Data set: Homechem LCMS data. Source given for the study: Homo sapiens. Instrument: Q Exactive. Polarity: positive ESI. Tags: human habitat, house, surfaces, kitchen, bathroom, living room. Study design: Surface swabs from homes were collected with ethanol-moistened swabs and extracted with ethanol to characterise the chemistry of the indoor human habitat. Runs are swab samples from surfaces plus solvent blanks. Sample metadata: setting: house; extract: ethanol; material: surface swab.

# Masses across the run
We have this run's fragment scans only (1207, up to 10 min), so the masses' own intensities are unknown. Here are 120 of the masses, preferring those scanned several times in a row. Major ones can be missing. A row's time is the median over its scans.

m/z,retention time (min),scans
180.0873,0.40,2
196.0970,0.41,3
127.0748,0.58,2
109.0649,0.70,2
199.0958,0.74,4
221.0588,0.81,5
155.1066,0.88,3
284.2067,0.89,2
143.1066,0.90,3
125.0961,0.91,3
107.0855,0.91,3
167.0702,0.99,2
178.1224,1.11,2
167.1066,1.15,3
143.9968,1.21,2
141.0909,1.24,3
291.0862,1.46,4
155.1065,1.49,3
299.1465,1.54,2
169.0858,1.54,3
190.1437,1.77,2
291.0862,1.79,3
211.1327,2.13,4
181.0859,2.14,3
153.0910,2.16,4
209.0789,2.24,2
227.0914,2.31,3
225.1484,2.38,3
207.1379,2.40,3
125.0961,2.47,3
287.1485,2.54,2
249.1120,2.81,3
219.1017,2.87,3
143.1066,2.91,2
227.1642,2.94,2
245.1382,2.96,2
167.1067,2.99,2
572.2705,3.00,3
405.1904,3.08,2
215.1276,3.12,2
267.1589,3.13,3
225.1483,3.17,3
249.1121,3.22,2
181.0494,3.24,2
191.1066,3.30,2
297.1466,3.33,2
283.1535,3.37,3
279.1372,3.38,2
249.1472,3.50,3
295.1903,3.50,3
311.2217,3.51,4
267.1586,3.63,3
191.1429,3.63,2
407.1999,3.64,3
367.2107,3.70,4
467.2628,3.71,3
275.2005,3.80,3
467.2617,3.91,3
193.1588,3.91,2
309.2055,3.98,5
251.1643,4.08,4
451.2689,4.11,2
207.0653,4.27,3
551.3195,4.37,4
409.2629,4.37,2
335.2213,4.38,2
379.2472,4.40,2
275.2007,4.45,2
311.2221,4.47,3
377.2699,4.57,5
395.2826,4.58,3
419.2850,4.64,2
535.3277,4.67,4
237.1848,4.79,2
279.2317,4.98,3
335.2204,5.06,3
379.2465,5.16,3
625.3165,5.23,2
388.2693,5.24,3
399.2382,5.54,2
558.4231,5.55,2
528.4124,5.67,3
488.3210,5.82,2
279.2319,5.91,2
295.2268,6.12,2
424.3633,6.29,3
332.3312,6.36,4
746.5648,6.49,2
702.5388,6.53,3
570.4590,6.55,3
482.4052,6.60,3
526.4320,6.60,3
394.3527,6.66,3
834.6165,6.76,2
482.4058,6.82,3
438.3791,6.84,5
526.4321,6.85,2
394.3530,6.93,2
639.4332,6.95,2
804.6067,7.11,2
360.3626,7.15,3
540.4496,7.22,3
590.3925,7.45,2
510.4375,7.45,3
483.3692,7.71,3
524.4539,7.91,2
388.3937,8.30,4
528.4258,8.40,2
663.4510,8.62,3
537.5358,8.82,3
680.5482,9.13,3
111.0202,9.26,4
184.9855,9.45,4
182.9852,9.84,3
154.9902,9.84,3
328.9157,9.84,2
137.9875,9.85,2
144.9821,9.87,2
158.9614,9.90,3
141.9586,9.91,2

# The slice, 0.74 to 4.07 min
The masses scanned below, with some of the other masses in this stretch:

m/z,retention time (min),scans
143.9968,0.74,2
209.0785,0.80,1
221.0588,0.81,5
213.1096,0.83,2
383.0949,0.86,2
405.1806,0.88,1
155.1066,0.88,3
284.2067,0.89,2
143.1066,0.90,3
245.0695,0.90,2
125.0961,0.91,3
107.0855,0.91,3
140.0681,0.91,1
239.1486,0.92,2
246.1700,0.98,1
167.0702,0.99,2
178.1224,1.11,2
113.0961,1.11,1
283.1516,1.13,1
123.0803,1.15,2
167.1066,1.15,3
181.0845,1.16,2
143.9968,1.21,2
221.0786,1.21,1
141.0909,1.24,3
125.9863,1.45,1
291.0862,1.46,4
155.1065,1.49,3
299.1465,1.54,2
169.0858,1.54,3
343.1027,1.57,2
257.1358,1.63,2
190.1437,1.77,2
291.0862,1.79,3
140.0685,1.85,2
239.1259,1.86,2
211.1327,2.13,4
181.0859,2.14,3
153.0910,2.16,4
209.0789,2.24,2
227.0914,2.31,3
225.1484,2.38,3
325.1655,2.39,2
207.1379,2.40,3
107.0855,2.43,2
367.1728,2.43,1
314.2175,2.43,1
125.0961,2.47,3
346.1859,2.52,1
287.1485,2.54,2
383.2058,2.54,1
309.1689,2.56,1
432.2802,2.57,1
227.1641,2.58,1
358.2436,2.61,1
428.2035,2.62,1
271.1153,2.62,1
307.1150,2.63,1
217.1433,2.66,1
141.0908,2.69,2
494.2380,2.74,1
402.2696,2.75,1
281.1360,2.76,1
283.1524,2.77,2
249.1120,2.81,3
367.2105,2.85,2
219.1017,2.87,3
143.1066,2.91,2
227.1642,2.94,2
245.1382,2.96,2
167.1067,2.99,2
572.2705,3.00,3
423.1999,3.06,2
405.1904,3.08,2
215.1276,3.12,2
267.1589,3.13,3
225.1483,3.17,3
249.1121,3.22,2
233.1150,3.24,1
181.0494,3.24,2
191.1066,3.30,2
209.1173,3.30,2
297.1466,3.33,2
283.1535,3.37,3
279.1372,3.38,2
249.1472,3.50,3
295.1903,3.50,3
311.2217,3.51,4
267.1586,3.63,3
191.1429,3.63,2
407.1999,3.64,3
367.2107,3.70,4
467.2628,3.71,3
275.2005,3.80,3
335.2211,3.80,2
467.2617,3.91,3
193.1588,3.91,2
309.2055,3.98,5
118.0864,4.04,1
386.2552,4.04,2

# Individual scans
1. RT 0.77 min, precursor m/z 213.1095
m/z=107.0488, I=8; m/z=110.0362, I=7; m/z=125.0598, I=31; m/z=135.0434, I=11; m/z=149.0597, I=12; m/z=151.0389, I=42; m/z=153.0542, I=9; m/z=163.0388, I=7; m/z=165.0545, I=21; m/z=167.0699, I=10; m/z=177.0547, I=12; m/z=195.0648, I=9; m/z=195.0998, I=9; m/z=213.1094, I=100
Tentative composition C9H18NaO4+. The call may need more than this one scan.

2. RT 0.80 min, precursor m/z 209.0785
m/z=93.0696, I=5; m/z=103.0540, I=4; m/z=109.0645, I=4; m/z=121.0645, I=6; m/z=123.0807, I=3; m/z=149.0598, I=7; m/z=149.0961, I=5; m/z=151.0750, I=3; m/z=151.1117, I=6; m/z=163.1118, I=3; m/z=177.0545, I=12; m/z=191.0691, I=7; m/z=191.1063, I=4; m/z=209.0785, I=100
Ion formula C9H14NaO4+; adduct and structure open. Another ion of the same compound would help confirm this.

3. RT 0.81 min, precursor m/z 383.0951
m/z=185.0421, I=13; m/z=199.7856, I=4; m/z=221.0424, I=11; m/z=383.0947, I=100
C15H20NaO10+; most likely C15H20O10 as [M+Na]+. No structure assigned.
Ranked candidates for C15H20O10 [M+Na]+:
  9% Benzoic acid + 1O, 2MeO, O-Hex, COc1cc(C(=O)OC2OC(CO)C(O)C(O)C2O)cc(OC)c1O
  8% Glucosyringic acid, COc1cc(C(=O)O)cc(OC)c1OC1OC(CO)C(O)C(O)C1O
  8% COc1cc(C(=O)OC2OC(CO)C(O)C(O)C2O)cc(O)c1OC
  3% CCOC(=O)c1cc(O)c(O)c(OC2OC(CO)C(O)C(O)C2O)c1 (in silico)
  72% other
Fragment ions:
  m/z 185.0421 C6H10NaO5+
  m/z 221.0424 C9H10NaO5+
  m/z 383.0947 C15H20NaO10+ (precursor)

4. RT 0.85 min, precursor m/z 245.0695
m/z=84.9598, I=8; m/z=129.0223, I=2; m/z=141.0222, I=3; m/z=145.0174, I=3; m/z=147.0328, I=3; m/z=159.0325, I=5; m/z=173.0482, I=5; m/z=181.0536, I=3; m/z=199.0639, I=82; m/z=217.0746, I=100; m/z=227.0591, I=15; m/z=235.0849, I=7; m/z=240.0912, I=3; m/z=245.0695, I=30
Likely metal adduct ion.

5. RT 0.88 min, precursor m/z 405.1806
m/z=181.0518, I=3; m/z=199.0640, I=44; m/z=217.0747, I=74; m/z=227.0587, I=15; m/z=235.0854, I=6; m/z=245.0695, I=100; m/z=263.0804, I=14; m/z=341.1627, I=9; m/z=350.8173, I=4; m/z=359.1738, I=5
Tentative formulas, best first: C16H29N4O6S+, score 0.17. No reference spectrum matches.

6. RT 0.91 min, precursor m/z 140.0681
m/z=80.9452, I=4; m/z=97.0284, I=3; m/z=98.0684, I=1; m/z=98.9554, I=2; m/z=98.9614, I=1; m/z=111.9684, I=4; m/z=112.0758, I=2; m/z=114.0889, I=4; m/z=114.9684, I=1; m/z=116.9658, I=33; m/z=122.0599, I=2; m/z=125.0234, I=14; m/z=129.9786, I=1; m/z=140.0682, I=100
Likely inorganic or metal-containing ion.

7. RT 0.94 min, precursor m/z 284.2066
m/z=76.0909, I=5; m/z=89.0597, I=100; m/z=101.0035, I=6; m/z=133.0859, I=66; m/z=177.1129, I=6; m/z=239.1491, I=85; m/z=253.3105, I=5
Tentatively 3,6,9,12,15-Pentaoxaheptadecan-1-ol, CCOCCOCCOCCOCCOCCO (C12H26O6, [M+NH4]+). Likely class: Organooxygen compounds.
Ranked candidates for C12H26O6 [M+NH4]+:
  54% 3,6,9,12,15-Pentaoxaheptadecan-1-ol, CCOCCOCCOCCOCCOCCO
  46% other
Fragment ions:
  m/z 89.0597 C4H9O2+
  m/z 133.0859 C6H13O3+
  m/z 239.1491 C10H23O6+ (C2H7N lost)

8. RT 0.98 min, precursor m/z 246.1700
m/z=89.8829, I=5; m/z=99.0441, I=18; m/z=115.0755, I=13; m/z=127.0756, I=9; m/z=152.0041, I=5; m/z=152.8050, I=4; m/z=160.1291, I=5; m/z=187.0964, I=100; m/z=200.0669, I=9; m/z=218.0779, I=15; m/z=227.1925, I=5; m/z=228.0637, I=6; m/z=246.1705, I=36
C12H24NO4+; most likely C12H24NO4 as [M]+. No structure assigned.
Fragment ions:
  m/z 99.0441 C5H7O2+
  m/z 115.0755 C6H11O2+
  m/z 127.0756 C7H11O2+
  m/z 187.0964 C9H15O4+ (C3H9N lost)
  m/z 246.1705 C12H24NO4+ (precursor)

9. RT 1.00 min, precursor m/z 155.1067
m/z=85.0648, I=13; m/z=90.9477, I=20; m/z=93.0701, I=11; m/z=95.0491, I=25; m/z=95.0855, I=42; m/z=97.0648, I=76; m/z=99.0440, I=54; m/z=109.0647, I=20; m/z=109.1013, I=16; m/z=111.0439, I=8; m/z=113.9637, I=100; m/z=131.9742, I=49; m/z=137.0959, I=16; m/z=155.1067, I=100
C9H15O2+; most likely C9H14O2 as [M+H]+. No structure assigned.
Fragment ions:
  m/z 85.0648 C5H9O+ (C4H6O lost)
  m/z 93.0701 C7H9+ (C2H6O2 lost)
  m/z 95.0491 C6H7O+ (C3H8O lost)
  m/z 95.0855 C7H11+ (C2H4O2 lost)
  m/z 97.0648 C6H9O+ (C3H6O lost)
  m/z 99.0440 C5H7O2+ (C4H8 lost)
  m/z 109.0647 C7H9O+ (C2H6O lost)
  m/z 109.1013 C8H13+ (CH2O2 lost)
  m/z 111.0439 C6H7O2+ (C3H8 lost)
  m/z 137.0959 C9H13O+ (H2O lost)
  m/z 155.1067 C9H15O2+ (precursor)

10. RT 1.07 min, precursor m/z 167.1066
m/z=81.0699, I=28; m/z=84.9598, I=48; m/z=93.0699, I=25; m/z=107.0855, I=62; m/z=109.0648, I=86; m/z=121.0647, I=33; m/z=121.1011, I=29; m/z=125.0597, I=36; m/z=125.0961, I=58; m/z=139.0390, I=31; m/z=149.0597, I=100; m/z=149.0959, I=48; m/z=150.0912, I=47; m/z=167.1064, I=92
C10H15O2+; most likely C10H14O2 as [M+H]+. No structure assigned.
Fragment ions:
  m/z 81.0699 C6H9+ (C4H6O2 lost)
  m/z 93.0699 C7H9+ (C3H6O2 lost)
  m/z 107.0855 C8H11+ (C2H4O2 lost)
  m/z 109.0648 C7H9O+ (C3H6O lost)
  m/z 121.0647 C8H9O+ (C2H6O lost)
  m/z 121.1011 C9H13+ (CH2O2 lost)
  m/z 125.0597 C7H9O2+ (C3H6 lost)
  m/z 125.0961 C8H13O+ (C2H2O lost)
  m/z 149.0959 C10H13O+ (H2O lost)
  m/z 167.1064 C10H15O2+ (precursor)

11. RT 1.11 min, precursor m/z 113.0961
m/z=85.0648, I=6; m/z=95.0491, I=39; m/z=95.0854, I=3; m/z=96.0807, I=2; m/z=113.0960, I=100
C7H13O+; most likely C7H12O as [M+H]+. No structure assigned.

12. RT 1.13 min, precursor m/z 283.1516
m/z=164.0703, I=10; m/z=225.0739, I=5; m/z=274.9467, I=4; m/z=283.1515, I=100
Tentative composition C13H24NaO5+. This scan alone may not settle the call.

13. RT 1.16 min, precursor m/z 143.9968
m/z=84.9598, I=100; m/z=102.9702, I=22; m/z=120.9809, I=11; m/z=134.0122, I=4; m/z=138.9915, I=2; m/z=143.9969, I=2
Likely calcium adduct ion: CaC4H5N2Na+.

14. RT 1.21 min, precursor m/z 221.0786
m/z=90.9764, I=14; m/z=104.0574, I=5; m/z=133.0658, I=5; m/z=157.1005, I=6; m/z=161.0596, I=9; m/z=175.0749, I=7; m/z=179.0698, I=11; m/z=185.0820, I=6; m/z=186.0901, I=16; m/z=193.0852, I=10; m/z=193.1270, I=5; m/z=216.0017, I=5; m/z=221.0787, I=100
Tentative composition C10H14NaO4+. This scan alone may not settle the call.

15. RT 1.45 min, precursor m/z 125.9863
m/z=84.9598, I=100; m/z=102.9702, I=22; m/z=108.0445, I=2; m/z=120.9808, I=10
Likely calcium adduct ion: CaC3H4NO2+.

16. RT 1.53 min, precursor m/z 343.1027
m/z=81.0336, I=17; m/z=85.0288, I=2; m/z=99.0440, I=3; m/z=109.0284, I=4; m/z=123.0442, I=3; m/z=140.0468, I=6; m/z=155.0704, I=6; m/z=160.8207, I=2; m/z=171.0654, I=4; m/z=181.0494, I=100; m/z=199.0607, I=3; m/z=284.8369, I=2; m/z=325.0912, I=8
Tentatively COc1cc(C(=O)OCC2OC(O)C(O)C(O)C2O)cc(OC)c1O or a related isomer (C15H20O10, [M+H-H2O]+).
Fragment ions:
  m/z 81.0336 C5H5O+
  m/z 109.0284 C6H5O2+
  m/z 155.0704 C8H11O3+
  m/z 171.0654 C8H11O4+
  m/z 181.0494 C9H9O4+
  m/z 325.0912 C15H17O8+ (H2O lost)

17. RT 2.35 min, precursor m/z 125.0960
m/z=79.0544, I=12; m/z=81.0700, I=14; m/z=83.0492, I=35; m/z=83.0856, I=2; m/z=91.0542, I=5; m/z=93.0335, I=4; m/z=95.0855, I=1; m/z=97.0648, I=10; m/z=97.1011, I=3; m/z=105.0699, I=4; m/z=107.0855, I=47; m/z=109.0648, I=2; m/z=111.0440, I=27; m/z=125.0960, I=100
C8H13O+; most likely C8H12O as [M+H]+. No structure assigned.
Ranked candidates for C8H12O [M+H]+:
  3% 2,4-dimethylcyclohex-2-en-1-one, CC1=CC(C)CCC1=O
  3% 3,4-dimethylcyclohex-2-en-1-one, CC1=CC(=O)CCC1C
  3% 1-(5-methylcyclopenten-1-yl)ethanone, CC(=O)C1=CCCC1C
  3% 2,3-Dimethyl-2-cyclohexen-1-one, CC1=C(C)C(=O)CCC1
  88% other
Fragment ions:
  m/z 79.0544 C6H7+ (C2H6O lost)
  m/z 81.0700 C6H9+ (C2H4O lost)
  m/z 83.0492 C5H7O+ (C3H6 lost)
  m/z 83.0856 C6H11+ (C2H2O lost)
  m/z 91.0542 C7H7+
  m/z 97.0648 C6H9O+ (C2H4 lost)
  m/z 97.1011 C7H13+ (CO lost)
  m/z 107.0855 C8H11+ (H2O lost)
  m/z 109.0648 C7H9O+ (CH4 lost)
  m/z 125.0960 C8H13O+ (precursor)

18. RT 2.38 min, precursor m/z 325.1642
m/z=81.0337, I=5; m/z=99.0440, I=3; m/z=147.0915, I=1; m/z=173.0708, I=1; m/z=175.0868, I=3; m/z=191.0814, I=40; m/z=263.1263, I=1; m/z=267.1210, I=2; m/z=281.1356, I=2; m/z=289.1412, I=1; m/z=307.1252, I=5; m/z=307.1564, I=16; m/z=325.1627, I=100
Likely metal adduct ion.

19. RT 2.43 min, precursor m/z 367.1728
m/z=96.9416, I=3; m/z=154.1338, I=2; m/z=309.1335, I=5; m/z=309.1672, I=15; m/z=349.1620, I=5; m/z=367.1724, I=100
Tentative composition C17H28NaO7+.
Ranked candidates for C17H28O7 [M+Na]+:
  37% Monic acid A, CC(=CC(=O)O)CC1OCC(CC2OC2C(C)C(C)O)C(O)C1O
  63% other
Fragment ions:
  m/z 309.1672 C15H26NaO5+ (C2H2O2 lost)
  m/z 349.1620 C17H26NaO6+ (H2O lost)
  m/z 367.1724 C17H28NaO7+ (precursor)

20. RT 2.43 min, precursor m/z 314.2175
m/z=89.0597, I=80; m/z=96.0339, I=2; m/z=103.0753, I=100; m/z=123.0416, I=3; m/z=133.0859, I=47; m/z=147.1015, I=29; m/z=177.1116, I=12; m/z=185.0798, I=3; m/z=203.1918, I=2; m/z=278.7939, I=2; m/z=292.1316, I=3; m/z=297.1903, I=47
Likely hexaethylene glycol monomethyl ether, COCCOCCOCCOCCOCCOCCO (C13H28O7, [M+NH4]+). Likely class: Organooxygen compounds.
Ranked candidates for C13H28O7 [M+NH4]+:
  80% hexaethylene glycol monomethyl ether, COCCOCCOCCOCCOCCOCCO
  20% other
Fragment ions:
  m/z 89.0597 C4H9O2+
  m/z 103.0753 C5H11O2+
  m/z 133.0859 C6H13O3+
  m/z 147.1015 C7H15O3+
  m/z 297.1903 C13H29O7+ (NH3 lost)

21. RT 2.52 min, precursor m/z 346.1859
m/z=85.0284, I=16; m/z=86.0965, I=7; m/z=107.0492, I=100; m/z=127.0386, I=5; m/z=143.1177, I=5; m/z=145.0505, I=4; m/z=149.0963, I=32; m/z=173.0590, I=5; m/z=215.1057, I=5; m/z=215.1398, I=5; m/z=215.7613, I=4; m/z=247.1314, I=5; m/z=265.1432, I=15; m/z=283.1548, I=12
Tentatively Rhododendrin, CC(CCc1ccc(O)cc1)OC1OC(CO)C(O)C(O)C1O or a related isomer (C16H24O7, [M+NH4]+).
Fragment ions:
  m/z 85.0284 C4H5O2+
  m/z 107.0492 C7H7O+
  m/z 127.0386 C6H7O3+
  m/z 145.0505 C6H9O4+
  m/z 149.0963 C10H13O+
  m/z 173.0590 C11H9O2+
  m/z 215.1057 C14H15O2+
  m/z 265.1432 C15H21O4+
  m/z 283.1548 C15H23O5+ (CH5NO2 lost)

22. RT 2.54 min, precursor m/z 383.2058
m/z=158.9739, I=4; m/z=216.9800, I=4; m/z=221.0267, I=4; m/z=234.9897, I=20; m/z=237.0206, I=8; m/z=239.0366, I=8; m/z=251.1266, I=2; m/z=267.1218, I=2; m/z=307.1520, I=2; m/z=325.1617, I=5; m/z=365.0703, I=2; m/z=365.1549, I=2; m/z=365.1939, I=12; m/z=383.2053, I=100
C18H32NaO7+; most likely C18H32O7 as [M+Na]+. No structure assigned.

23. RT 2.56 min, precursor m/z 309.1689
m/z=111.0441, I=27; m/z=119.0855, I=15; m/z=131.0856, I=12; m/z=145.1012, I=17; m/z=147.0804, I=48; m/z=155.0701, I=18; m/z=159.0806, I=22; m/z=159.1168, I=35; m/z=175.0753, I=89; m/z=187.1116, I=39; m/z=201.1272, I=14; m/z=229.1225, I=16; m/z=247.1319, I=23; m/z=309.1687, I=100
C17H25O5+; most likely C17H24O5 as [M+H]+. No structure assigned.
Fragment ions:
  m/z 111.0441 C6H7O2+
  m/z 119.0855 C9H11+
  m/z 131.0856 C10H11+
  m/z 145.1012 C11H13+
  m/z 147.0804 C10H11O+
  m/z 155.0701 C8H11O3+
  m/z 159.0806 C11H11O+
  m/z 159.1168 C12H15+
  m/z 175.0753 C11H11O2+
  m/z 187.1116 C13H15O+
  m/z 201.1272 C14H17O+
  m/z 229.1225 C15H17O2+
  m/z 247.1319 C15H19O3+ (C2H6O2 lost)
  m/z 309.1687 C17H25O5+ (precursor)

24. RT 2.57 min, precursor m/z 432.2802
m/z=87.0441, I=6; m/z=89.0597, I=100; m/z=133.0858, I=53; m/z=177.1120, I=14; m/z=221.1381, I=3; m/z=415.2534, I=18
Likely Nonaethylene glycol, OCCOCCOCCOCCOCCOCCOCCOCCOCCO (C18H38O10, [M+NH4]+). Likely class: Organooxygen compounds.
Ranked candidates for C18H38O10 [M+NH4]+:
  88% Nonaethylene glycol, OCCOCCOCCOCCOCCOCCOCCOCCOCCO
  12% other
Fragment ions:
  m/z 87.0441 C4H7O2+
  m/z 89.0597 C4H9O2+
  m/z 133.0858 C6H13O3+
  m/z 177.1120 C8H17O4+
  m/z 415.2534 C18H39O10+ (NH3 lost)

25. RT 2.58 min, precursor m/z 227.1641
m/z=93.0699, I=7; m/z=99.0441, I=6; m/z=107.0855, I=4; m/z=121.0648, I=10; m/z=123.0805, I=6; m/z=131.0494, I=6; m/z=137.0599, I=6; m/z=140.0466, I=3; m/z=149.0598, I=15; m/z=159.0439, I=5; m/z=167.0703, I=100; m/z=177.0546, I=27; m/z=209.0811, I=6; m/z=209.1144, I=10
Ion formula C13H23O3+; adduct and structure open. This scan alone may not settle the call. Some main peaks are unassigned, so the spectrum may be mixed.

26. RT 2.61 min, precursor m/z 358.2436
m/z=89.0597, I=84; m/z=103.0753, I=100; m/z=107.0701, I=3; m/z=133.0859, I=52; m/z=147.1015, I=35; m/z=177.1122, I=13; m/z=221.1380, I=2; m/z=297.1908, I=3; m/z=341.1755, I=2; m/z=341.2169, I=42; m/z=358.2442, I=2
Likely COCCOCCOCCOCCOCCOCCOCCO (C15H32O8, [M+NH4]+). Likely class: Organooxygen compounds.
Ranked candidates for C15H32O8 [M+NH4]+:
  76% COCCOCCOCCOCCOCCOCCOCCO
  24% other
Fragment ions:
  m/z 89.0597 C4H9O2+
  m/z 103.0753 C5H11O2+
  m/z 133.0859 C6H13O3+
  m/z 147.1015 C7H15O3+
  m/z 177.1122 C8H17O4+
  m/z 341.2169 C15H33O8+ (NH3 lost)
  m/z 358.2442 C15H36NO8+ (precursor)

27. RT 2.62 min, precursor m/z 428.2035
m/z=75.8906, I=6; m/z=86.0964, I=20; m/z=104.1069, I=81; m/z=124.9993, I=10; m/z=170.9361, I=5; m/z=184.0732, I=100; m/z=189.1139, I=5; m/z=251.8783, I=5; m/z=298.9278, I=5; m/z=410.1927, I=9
Likely the lipid LPC 9:1;O2 (C17H34NO9P, [M+H]+).
Fragment ions:
  m/z 86.0964 C5H12N+
  m/z 104.1069 C5H14NO+
  m/z 124.9993 C2H6O4P+
  m/z 184.0732 C5H15NO4P+
  m/z 410.1927 C17H33NO8P+ (H2O lost)

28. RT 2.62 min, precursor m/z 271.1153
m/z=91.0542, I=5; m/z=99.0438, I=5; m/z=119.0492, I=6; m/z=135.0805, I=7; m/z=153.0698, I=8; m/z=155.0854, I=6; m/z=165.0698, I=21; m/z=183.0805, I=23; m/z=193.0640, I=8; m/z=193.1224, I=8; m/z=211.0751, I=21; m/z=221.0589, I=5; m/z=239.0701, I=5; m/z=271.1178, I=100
By mass alone: 155.0854 C12H11+, 135.0805 C9H11O+, 99.0438 C5H7O2+, 91.0542 C7H7+. No confident formula. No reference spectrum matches.

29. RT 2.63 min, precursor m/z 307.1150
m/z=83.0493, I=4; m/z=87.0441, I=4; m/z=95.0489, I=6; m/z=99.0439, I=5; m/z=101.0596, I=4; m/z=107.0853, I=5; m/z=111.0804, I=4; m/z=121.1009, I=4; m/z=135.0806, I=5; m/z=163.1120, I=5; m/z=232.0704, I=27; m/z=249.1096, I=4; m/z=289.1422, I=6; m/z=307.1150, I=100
Tentative composition C14H20NaO6+.
Ranked candidates for C14H20O6 [M+Na]+:
  21% COc1cc(C=CCO)cc(OC)c1OC(CO)CO
  4% COC(=O)C12C=CC3(OO1)C(C)(C)CCC(O)C3(C)O2
  75% other
Fragment ions:
  m/z 83.0493 C5H7O+
  m/z 87.0441 C4H7O2+
  m/z 95.0489 C6H7O+
  m/z 99.0439 C5H7O2+
  m/z 101.0596 C5H9O2+
  m/z 107.0853 C8H11+
  m/z 111.0804 C7H11O+
  m/z 121.1009 C9H13+
  m/z 135.0806 C9H11O+
  m/z 163.1120 C11H15O+
  m/z 232.0704 C11H13NaO4+•
  m/z 249.1096 C12H18NaO4+ (C2H2O2 lost)
  m/z 307.1150 C14H20NaO6+ (precursor)

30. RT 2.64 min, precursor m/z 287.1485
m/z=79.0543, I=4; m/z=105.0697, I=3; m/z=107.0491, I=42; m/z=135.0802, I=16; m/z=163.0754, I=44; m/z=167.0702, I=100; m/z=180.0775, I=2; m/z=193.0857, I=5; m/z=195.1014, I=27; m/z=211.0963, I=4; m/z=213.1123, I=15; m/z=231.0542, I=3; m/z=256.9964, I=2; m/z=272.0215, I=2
Tentatively COc1cc(CCCO)cc(OC)c1OC(CO)CO (C14H22O6, [M+H]+).
Ranked candidates for C14H22O6 [M+H]+:
  67% COc1cc(CCCO)cc(OC)c1OC(CO)CO
  33% other
Fragment ions:
  m/z 107.0491 C7H7O+
  m/z 135.0802 C9H11O+
  m/z 167.0702 C9H11O3+
  m/z 193.0857 C11H13O3+
  m/z 195.1014 C11H15O3+ (C3H8O3 lost)
  m/z 211.0963 C11H15O4+ (C3H8O2 lost)
  m/z 213.1123 C11H17O4+ (C3H6O2 lost)

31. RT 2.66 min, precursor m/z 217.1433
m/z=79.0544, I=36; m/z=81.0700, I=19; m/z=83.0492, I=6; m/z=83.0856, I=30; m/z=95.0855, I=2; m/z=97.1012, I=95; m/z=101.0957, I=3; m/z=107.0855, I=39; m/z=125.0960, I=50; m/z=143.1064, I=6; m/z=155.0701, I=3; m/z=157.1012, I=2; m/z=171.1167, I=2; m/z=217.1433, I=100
Tentatively the lipid MG 8:0;O (C11H22O5, [M+H-H2O]+).
Fragment ions:
  m/z 79.0544 C6H7+
  m/z 81.0700 C6H9+
  m/z 83.0492 C5H7O+
  m/z 83.0856 C6H11+
  m/z 97.1012 C7H13+
  m/z 107.0855 C8H11+
  m/z 125.0960 C8H13O+ (C3H8O3 lost)
  m/z 143.1064 C8H15O2+ (C3H6O2 lost)
  m/z 217.1433 C11H21O4+ (precursor)

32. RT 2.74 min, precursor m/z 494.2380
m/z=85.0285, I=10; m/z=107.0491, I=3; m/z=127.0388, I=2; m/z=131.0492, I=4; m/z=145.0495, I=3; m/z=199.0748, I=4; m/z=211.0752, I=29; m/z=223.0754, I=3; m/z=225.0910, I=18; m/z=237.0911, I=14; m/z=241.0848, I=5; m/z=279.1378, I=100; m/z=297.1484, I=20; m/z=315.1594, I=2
C25H36NO9+; most likely C25H32O9 as [M+NH4]+. No structure assigned. Some main peaks are unassigned, so the spectrum may be mixed.

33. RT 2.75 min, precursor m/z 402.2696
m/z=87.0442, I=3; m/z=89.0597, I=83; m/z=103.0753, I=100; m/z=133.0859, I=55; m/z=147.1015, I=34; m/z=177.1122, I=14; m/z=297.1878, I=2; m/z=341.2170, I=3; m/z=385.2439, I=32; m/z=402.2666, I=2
Likely COCCOCCOCCOCCOCCOCCOCCOCCO (C17H36O9, [M+NH4]+). Likely class: Organooxygen compounds.
Ranked candidates for C17H36O9 [M+NH4]+:
  77% COCCOCCOCCOCCOCCOCCOCCOCCO
  23% other
Fragment ions:
  m/z 89.0597 C4H9O2+
  m/z 103.0753 C5H11O2+
  m/z 133.0859 C6H13O3+
  m/z 147.1015 C7H15O3+
  m/z 177.1122 C8H17O4+
  m/z 385.2439 C17H37O9+ (NH3 lost)
  m/z 402.2666 C17H40NO9+ (precursor)

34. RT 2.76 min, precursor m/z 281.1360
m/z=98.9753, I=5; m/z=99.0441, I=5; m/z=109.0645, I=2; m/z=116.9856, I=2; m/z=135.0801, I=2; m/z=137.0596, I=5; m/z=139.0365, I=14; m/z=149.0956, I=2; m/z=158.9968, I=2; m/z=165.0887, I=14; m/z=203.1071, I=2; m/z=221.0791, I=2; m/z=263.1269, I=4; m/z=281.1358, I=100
Tentative composition C13H22NaO5+.
Fragment ions:
  m/z 99.0441 C5H7O2+
  m/z 109.0645 C7H9O+
  m/z 135.0801 C9H11O+
  m/z 137.0596 C8H9O2+
  m/z 139.0365 C5H8NaO3+
  m/z 149.0956 C10H13O+
  m/z 165.0887 C8H14NaO2+
  m/z 203.1071 C13H15O2+
  m/z 221.0791 C10H14NaO4+ (C3H8O lost)
  m/z 281.1358 C13H22NaO5+ (precursor)

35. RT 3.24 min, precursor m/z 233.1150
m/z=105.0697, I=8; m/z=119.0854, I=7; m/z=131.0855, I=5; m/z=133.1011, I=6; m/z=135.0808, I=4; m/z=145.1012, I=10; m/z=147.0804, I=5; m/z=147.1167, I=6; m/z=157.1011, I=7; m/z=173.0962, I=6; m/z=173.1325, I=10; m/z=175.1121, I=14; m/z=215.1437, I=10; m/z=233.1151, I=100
C12H18NaO3+; most likely C12H18O3 as [M+Na]+. No structure assigned.
Fragment ions:
  m/z 105.0697 C8H9+
  m/z 119.0854 C9H11+
  m/z 131.0855 C10H11+
  m/z 133.1011 C10H13+
  m/z 135.0808 C9H11O+ (C3H7NaO2 lost)
  m/z 145.1012 C11H13+
  m/z 147.0804 C10H11O+
  m/z 147.1167 C11H15+ (CH3NaO3 lost)
  m/z 157.1011 C12H13+
  m/z 173.0962 C12H13O+
  m/z 175.1121 C12H15O+
  m/z 233.1151 C12H18NaO3+ (precursor)

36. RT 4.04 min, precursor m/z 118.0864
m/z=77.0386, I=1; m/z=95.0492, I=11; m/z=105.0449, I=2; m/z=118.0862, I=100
Tentative composition C5H12NO2+.

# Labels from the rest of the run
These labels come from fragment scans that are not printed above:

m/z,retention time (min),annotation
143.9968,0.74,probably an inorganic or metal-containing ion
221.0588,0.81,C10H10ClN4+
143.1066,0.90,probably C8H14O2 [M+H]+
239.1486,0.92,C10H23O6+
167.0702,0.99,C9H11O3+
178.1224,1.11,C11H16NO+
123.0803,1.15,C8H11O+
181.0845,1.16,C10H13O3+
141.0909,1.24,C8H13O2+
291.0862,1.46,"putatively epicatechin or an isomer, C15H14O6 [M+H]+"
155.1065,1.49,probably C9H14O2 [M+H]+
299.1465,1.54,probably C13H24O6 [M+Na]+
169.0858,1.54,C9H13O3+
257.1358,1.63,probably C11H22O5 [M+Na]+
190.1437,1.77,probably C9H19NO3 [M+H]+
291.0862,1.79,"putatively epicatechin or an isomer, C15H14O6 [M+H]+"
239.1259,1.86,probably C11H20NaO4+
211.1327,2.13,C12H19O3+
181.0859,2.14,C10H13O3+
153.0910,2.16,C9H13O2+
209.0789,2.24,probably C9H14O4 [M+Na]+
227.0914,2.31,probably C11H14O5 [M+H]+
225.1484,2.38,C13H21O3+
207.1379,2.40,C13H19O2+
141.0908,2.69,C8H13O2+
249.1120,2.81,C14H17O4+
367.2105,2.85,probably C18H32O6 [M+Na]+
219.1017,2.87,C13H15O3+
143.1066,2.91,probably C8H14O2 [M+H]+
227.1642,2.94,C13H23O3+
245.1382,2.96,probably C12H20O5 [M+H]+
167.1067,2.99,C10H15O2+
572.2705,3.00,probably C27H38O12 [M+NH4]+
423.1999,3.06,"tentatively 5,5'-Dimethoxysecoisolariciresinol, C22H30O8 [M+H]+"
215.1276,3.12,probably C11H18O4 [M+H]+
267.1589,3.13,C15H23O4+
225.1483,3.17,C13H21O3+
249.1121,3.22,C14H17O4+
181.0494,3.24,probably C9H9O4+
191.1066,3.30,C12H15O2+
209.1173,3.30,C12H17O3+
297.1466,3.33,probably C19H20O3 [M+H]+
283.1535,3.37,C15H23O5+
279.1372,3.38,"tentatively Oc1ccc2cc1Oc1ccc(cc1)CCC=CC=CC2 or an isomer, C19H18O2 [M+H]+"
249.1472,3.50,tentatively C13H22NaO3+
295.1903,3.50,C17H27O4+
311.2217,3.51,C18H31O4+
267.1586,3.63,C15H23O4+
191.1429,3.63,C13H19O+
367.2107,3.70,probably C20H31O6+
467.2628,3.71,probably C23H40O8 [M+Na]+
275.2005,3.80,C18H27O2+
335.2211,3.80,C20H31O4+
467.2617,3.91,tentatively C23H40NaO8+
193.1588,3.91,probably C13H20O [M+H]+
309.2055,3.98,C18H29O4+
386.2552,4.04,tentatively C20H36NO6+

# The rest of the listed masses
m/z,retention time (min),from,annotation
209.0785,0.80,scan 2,probably C9H14NaO4+
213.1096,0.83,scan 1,tentatively C9H18NaO4+
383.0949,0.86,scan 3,probably C15H20O10 [M+Na]+
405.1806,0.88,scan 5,not assigned
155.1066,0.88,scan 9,probably C9H14O2 [M+H]+
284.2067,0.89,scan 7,"tentatively 3,6,9,12,15-Pentaoxaheptadecan-1-ol, C12H26O6 [M+NH4]+, usually a lab contaminant"
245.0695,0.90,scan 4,probably a metal adduct ion
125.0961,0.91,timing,probably [M+H-H2O]+ of the molecule that gives 143.1066 (C8H14O2)
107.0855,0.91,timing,probably [M+H-2H2O]+ of the molecule that gives 143.1066 (C8H14O2)
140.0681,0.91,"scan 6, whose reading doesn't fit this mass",not assigned
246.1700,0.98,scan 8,probably C12H24NO4 [M]+
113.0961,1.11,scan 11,probably C7H12O [M+H]+
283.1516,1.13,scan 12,tentatively C13H24NaO5+
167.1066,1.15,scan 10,probably C10H14O2 [M+H]+
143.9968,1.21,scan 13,probably a calcium adduct ion
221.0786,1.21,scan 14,tentatively C10H14NaO4+
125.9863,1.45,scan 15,probably a calcium adduct ion
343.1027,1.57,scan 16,"tentatively COc1cc(C(=O)OCC2OC(O)C(O)C(O)C2O)cc(OC)c1O or an isomer, C15H20O10 [M+H-H2O]+"
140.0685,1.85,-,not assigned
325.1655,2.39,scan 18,probably a metal adduct ion
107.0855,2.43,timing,probably [M+H-H2O]+ of the molecule that gives 125.0961 (C8H12O)
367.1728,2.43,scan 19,tentatively C17H28NaO7+
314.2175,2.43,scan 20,"likely hexaethylene glycol monomethyl ether, C13H28O7 [M+NH4]+, usually a lab contaminant"
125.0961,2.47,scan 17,probably C8H12O [M+H]+
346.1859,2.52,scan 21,"tentatively Rhododendrin or an isomer, C16H24O7 [M+NH4]+"
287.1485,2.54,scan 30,"tentatively COc1cc(CCCO)cc(OC)c1OC(CO)CO, C14H22O6 [M+H]+"
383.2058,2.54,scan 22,probably C18H32O7 [M+Na]+
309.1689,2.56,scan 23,probably C17H24O5 [M+H]+
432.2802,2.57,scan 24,"likely Nonaethylene glycol, C18H38O10 [M+NH4]+, usually a lab contaminant"
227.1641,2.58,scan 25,probably C13H23O3+ (the spectrum may be mixed)
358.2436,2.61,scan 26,"likely COCCOCCOCCOCCOCCOCCOCCO, C15H32O8 [M+NH4]+, usually a lab contaminant"
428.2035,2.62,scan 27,"likely LPC 9:1;O2, C17H34NO9P [M+H]+"
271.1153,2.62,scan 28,not assigned
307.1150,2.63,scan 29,tentatively C14H20NaO6+
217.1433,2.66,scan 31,"tentatively MG 8:0;O, C11H22O5 [M+H-H2O]+"
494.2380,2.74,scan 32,probably C25H32O9 [M+NH4]+ (the spectrum may be mixed)
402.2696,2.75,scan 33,"likely COCCOCCOCCOCCOCCOCCOCCOCCO, C17H36O9 [M+NH4]+, usually a lab contaminant"
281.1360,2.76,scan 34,tentatively C13H22NaO5+
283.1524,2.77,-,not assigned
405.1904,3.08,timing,"probably [M+H-H2O]+ of the molecule that gives 423.1999 (tentatively 5,5'-Dimethoxysecoisolariciresinol)"
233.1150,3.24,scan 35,probably C12H18O3 [M+Na]+
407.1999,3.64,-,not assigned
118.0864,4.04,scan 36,tentatively C5H12NO2+

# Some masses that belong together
- At 0.90 min, 3 masses probably come from one molecule, C8H14O2: 143.1066 [M+H]+, 125.0961 [M+H-H2O]+ and 107.0855 [M+H-2H2O]+.
- At 2.47 min, 2 masses probably come from one molecule, C8H12O: 125.0961 [M+H]+ and 107.0855 [M+H-H2O]+.
- At 3.06 min, 2 masses probably come from one molecule, tentatively 5,5'-Dimethoxysecoisolariciresinol (C22H30O8): 423.1999 [M+H]+ and 405.1904 [M+H-H2O]+.